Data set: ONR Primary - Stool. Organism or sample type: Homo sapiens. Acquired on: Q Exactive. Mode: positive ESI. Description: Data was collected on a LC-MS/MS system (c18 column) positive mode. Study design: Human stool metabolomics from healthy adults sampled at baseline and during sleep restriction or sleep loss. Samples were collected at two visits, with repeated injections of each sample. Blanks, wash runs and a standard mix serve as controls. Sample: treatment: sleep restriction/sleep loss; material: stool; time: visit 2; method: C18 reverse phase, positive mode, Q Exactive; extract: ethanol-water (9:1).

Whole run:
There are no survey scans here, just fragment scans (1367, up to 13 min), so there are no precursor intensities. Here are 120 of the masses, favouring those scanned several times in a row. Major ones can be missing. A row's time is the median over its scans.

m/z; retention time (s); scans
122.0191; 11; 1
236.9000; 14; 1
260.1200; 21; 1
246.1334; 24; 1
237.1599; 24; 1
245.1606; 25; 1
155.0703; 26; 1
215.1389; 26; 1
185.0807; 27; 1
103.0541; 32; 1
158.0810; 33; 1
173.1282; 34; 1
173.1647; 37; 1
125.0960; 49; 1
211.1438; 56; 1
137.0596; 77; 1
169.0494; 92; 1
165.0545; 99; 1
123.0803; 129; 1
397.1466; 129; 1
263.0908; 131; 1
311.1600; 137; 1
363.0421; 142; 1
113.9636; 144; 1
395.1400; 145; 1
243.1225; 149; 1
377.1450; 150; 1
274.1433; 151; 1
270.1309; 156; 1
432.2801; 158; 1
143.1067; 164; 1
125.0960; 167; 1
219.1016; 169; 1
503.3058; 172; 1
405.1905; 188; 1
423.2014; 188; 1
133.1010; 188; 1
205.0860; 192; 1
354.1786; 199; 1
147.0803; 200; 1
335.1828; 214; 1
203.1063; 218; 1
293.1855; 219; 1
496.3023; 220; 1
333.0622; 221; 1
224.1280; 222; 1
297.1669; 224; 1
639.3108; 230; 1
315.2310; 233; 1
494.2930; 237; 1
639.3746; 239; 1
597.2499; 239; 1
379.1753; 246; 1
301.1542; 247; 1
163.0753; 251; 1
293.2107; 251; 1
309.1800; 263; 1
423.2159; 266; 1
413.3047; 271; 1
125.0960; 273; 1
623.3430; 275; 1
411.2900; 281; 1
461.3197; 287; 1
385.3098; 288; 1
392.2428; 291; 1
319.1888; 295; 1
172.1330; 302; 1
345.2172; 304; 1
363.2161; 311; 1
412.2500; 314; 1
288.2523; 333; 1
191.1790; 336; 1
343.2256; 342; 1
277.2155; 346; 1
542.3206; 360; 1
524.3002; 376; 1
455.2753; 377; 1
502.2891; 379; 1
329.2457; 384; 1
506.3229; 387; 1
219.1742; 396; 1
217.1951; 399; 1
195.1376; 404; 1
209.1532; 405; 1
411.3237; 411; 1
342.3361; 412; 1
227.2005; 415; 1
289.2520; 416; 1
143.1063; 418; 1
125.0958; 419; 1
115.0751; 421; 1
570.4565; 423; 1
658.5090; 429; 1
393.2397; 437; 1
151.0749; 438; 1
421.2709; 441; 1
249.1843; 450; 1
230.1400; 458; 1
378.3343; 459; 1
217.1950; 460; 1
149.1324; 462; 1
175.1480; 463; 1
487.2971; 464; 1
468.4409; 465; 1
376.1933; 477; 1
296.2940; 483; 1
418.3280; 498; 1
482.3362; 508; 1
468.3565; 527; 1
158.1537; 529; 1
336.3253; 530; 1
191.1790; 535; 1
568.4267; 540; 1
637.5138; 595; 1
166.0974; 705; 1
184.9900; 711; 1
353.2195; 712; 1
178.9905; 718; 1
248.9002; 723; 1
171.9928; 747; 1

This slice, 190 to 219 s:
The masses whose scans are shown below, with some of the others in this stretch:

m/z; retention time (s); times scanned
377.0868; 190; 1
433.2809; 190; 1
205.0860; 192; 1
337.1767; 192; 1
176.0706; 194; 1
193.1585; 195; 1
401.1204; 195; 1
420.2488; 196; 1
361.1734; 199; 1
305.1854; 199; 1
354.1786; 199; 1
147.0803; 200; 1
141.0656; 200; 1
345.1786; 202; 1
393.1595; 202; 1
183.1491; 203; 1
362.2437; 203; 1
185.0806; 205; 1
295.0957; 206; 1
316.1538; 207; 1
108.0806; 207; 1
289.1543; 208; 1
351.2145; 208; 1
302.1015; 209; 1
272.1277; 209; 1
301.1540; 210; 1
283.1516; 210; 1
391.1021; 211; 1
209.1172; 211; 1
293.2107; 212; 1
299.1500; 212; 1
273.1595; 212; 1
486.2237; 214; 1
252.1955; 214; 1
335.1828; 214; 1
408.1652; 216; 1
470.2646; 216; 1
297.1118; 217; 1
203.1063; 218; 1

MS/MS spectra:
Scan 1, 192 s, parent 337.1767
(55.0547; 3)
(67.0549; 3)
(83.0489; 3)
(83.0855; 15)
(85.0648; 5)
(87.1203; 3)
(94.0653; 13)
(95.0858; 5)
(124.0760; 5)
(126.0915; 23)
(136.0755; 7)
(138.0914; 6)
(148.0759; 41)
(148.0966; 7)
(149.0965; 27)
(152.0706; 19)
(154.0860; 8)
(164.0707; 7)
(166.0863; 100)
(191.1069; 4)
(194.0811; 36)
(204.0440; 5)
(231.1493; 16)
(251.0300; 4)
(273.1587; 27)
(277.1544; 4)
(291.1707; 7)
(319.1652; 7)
Ion C17H25N2O5+, likely [M+H]+ of C17H24N2O5; structure open. (p = 0.81).
Peak assignments: 83.0855 C6H11+; 85.0648 C5H9O+; 94.0653 C6H8N+; 95.0858 C7H11+; 124.0760 C7H10NO+; 126.0915 C7H12NO+; 136.0755 C8H10NO+; 138.0914 C8H12NO+; 148.0759 C9H10NO+; 148.0966 C6H14NO3+; 149.0965 C10H13O+; 152.0706 C8H10NO2+; 154.0860 C8H12NO2+; 164.0707 C9H10NO2+; 166.0863 C9H12NO2+; 191.1069 C12H15O2+; 194.0811 C10H12NO3+; 231.1493 C14H19N2O+; 273.1587 C16H21N2O2+; 291.1707 C16H23N2O3+; 319.1652 C17H23N2O4+

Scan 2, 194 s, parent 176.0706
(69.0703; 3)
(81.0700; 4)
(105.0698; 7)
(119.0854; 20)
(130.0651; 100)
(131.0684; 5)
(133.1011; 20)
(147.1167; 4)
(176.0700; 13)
Tentatively Indole-3-acetic acid, O=C(O)Cc1c[nH]c2ccccc12 (C10H9NO2, [M+H]+). (p = 0.62). Class: Indoles and derivatives.
Ranked candidates for C10H9NO2 [M+H]+: Indole-3-acetic acid, O=C(O)Cc1c[nH]c2ccccc12 0.62; not listed 0.38
Peak assignments: 105.0698 C8H9+; 130.0651 C9H8N+; 176.0700 C10H10NO2+ (precursor)

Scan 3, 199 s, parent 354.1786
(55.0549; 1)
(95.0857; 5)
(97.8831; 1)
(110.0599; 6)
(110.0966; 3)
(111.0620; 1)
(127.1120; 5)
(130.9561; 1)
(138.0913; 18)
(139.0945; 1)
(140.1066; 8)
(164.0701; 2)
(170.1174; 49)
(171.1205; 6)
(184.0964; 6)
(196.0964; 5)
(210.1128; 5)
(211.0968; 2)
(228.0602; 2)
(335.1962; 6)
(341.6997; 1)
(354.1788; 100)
By mass alone: 170.1174 C9H16NO2+, 138.0913 C8H12NO+, 127.1120 C8H15O+, 110.0966 C7H12N+, 110.0599 C6H8NO+, 95.0857 C7H11+.

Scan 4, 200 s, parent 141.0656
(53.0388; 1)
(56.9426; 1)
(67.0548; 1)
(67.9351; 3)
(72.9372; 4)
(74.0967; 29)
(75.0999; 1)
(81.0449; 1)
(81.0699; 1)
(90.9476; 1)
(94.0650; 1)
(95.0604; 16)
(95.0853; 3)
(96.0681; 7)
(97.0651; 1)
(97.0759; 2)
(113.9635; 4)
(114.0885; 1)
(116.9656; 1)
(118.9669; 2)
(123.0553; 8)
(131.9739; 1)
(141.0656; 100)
Ion C6H9N2O2+, likely [M+H]+ of C6H8N2O2; structure open.

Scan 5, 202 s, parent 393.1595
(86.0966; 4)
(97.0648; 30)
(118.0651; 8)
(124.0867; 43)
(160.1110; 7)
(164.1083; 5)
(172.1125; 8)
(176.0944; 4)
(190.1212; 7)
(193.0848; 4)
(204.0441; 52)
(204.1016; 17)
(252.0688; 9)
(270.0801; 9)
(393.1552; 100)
By mass alone: 172.1125 C12H14N+, 124.0867 C6H10N3+, 118.0651 C8H8N+, 97.0648 C6H9O+, 86.0966 C5H12N+.

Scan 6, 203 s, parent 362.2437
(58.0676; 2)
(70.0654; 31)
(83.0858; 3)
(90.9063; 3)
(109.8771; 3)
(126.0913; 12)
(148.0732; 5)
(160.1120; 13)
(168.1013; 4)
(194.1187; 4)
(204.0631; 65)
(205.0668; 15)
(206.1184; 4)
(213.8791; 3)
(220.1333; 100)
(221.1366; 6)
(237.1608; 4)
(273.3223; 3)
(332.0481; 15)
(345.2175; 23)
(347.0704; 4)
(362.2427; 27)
Best ion formula, uncertain: C20H32N3O3+. (p = 0.76).
Peak assignments: 70.0654 C4H8N+; 126.0913 C7H12NO+; 160.1120 C11H14N+; 206.1184 C12H16NO2+; 220.1333 C13H18NO2+; 345.2175 C20H29N2O3+; 362.2427 C20H32N3O3+ (precursor)

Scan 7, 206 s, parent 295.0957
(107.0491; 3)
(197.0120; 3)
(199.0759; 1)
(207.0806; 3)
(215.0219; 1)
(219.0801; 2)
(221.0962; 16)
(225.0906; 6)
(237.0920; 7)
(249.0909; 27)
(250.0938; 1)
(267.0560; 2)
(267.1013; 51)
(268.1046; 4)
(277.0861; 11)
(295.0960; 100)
Composition C18H15O4+; not identified further. (p = 1.00).
Peak assignments: 107.0491 C7H7O+; 207.0806 C15H11O+; 219.0801 C16H11O+; 221.0962 C16H13O+; 225.0906 C15H13O2+; 237.0920 C16H13O2+; 249.0909 C17H13O2+; 267.1013 C17H15O3+; 277.0861 C18H13O3+; 295.0960 C18H15O4+ (precursor)

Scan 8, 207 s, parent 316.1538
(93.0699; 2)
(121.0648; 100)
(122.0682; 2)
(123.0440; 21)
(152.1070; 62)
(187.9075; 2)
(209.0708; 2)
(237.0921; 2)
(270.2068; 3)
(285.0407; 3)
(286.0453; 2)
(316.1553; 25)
Ion C18H22NO4+, likely [M+H]+ of C18H21NO4; structure open. (p = 0.98).
Ranked candidates for C18H21NO4 [M+H]+: CN(CCc1ccc(O)cc1)C(=O)CCc1ccc(O)c(O)c1 (in silico) 0.20; not listed 0.80
Peak assignments: 121.0648 C8H9O+; 123.0440 C7H7O2+; 152.1070 C9H14NO+; 316.1553 C18H22NO4+ (precursor)

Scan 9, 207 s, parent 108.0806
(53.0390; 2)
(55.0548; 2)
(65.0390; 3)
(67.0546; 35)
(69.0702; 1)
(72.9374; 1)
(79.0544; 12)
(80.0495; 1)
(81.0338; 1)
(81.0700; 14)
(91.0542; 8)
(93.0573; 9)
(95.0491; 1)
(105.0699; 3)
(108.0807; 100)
Composition C7H10N+; not identified further. (p = 1.00).
Peak assignments: 53.0390 C4H5+; 55.0548 C4H7+; 65.0390 C5H5+; 67.0546 C5H7+; 79.0544 C6H7+; 81.0700 C6H9+; 91.0542 C7H7+; 93.0573 C6H7N+•; 108.0807 C7H10N+ (precursor)

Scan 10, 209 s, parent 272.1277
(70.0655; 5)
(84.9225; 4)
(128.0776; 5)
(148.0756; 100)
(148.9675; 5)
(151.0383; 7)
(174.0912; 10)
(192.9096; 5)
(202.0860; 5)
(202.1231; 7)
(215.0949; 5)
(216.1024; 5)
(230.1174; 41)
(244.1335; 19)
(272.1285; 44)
Composition C16H18NO3+; not identified further. (p = 0.99).
Peak assignments: 70.0655 C4H8N+; 148.0756 C9H10NO+; 151.0383 C8H7O3+; 174.0912 C11H12NO+; 202.0860 C12H12NO2+; 202.1231 C13H16NO+; 216.1024 C13H14NO2+; 230.1174 C14H16NO2+; 244.1335 C15H18NO2+; 272.1285 C16H18NO3+ (precursor)

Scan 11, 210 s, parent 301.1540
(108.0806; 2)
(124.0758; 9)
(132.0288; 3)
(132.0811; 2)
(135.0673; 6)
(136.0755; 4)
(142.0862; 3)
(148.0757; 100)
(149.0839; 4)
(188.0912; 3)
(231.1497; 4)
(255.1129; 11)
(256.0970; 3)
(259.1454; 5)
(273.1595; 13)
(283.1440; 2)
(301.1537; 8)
Composition C17H21N2O3+; not identified further. (p = 1.00).
Peak assignments: 124.0758 C7H10NO+; 136.0755 C8H10NO+; 148.0757 C9H10NO+; 255.1129 C15H15N2O2+; 273.1595 C16H21N2O2+; 301.1537 C17H21N2O3+ (precursor)

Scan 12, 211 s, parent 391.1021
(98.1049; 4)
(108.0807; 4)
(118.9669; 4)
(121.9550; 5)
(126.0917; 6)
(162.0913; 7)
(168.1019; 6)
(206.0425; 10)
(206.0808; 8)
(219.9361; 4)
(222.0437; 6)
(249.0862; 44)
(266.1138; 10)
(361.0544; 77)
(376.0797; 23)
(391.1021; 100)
By mass alone: 126.0917 C7H12NO+, 108.0807 C7H10N+.

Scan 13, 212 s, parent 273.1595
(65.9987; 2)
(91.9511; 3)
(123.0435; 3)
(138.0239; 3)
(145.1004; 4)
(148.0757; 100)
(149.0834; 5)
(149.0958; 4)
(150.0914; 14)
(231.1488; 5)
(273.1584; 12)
Level 4: C16H20N2O2 | [M+H]+.
Peak assignments: 145.1004 C11H13+; 148.0757 C9H10NO+; 150.0914 C9H12NO+; 231.1488 C14H19N2O+; 273.1584 C16H21N2O2+ (precursor)

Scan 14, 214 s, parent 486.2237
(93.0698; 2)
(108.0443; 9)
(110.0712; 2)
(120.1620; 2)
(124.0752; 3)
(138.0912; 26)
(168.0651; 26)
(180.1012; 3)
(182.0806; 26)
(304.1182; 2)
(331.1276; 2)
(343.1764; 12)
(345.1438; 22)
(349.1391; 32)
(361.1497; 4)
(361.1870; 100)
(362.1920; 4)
By mass alone: 138.0912 C8H12NO+, 108.0443 C6H6NO+.

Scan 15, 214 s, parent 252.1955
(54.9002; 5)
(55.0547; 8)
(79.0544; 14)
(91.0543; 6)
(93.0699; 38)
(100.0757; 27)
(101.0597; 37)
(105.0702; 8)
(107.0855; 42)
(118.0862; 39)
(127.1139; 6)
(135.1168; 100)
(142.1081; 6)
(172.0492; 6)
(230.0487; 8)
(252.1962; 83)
Composition C15H26NO2+; not identified further. (p = 0.99).
Peak assignments: 55.0547 C4H7+; 79.0544 C6H7+; 91.0543 C7H7+; 93.0699 C7H9+; 100.0757 C5H10NO+; 101.0597 C5H9O2+; 105.0702 C8H9+; 107.0855 C8H11+; 118.0862 C5H12NO2+; 135.1168 C10H15+; 252.1962 C15H26NO2+ (precursor)

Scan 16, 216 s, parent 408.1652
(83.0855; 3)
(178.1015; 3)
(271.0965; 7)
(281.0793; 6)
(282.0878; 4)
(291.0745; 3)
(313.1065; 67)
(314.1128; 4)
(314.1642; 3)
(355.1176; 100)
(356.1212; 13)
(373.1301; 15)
Ion C20H26NO8+, likely [M+NH4]+ of C20H22O8; structure open. (p = 0.95).
Ranked candidates for C20H22O8 [M+NH4]+: COc1cc(CCC(=O)O)cc(-c2cc(CCC(=O)O)cc(OC)c2O)c1O 0.19; not listed 0.81
Peak assignments: 271.0965 C16H15O4+; 313.1065 C18H17O5+; 355.1176 C20H19O6+

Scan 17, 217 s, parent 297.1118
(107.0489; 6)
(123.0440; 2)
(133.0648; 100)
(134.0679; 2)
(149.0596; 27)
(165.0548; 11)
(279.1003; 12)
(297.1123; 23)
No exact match. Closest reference: Enterolactone, O=C1OCC(Cc2cccc(O)c2)C1Cc1cccc(O)c1 ([M+H-H2O]+ 281.1172), shifted by +15.9949 (+O). That gives C18H17O4+. Most simply an extra oxygen (hydroxylated or oxidized form), position undetermined. The link is tentative.
Peak assignments: 107.0489 C7H7O+; 123.0440 C7H7O2+; 133.0648 C9H9O+; 149.0596 C9H9O2+; 165.0548 C9H9O3+; 297.1123 C18H17O4+ (precursor)

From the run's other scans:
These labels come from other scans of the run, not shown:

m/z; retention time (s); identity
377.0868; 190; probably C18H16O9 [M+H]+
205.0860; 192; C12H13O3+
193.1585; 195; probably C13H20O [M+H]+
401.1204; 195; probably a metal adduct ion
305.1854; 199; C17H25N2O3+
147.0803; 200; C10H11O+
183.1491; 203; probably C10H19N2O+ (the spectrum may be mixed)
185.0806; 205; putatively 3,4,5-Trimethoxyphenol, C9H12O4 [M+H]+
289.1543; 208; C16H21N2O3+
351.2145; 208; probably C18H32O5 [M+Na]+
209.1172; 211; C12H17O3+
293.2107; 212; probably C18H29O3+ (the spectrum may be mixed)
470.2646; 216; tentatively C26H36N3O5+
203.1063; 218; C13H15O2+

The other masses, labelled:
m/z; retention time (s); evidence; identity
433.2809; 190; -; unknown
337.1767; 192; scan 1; probably C17H24N2O5 [M+H]+
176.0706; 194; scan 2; tentatively Indole-3-acetic acid, C10H9NO2 [M+H]+
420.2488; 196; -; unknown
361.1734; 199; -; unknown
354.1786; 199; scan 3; unknown
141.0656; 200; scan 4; probably C6H8N2O2 [M+H]+
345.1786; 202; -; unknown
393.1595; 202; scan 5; unknown
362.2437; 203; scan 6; tentatively C20H32N3O3+
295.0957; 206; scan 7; C18H15O4+
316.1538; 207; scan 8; probably C18H21NO4 [M+H]+
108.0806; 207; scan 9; C7H10N+
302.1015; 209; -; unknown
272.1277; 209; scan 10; C16H18NO3+
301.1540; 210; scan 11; C17H21N2O3+
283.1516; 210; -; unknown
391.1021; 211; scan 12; unknown
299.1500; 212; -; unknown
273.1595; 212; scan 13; probably C16H20N2O2 [M+H]+
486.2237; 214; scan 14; unknown
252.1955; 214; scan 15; C15H26NO2+
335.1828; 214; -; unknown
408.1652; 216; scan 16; probably C20H22O8 [M+NH4]+
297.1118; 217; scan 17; C18H17O4+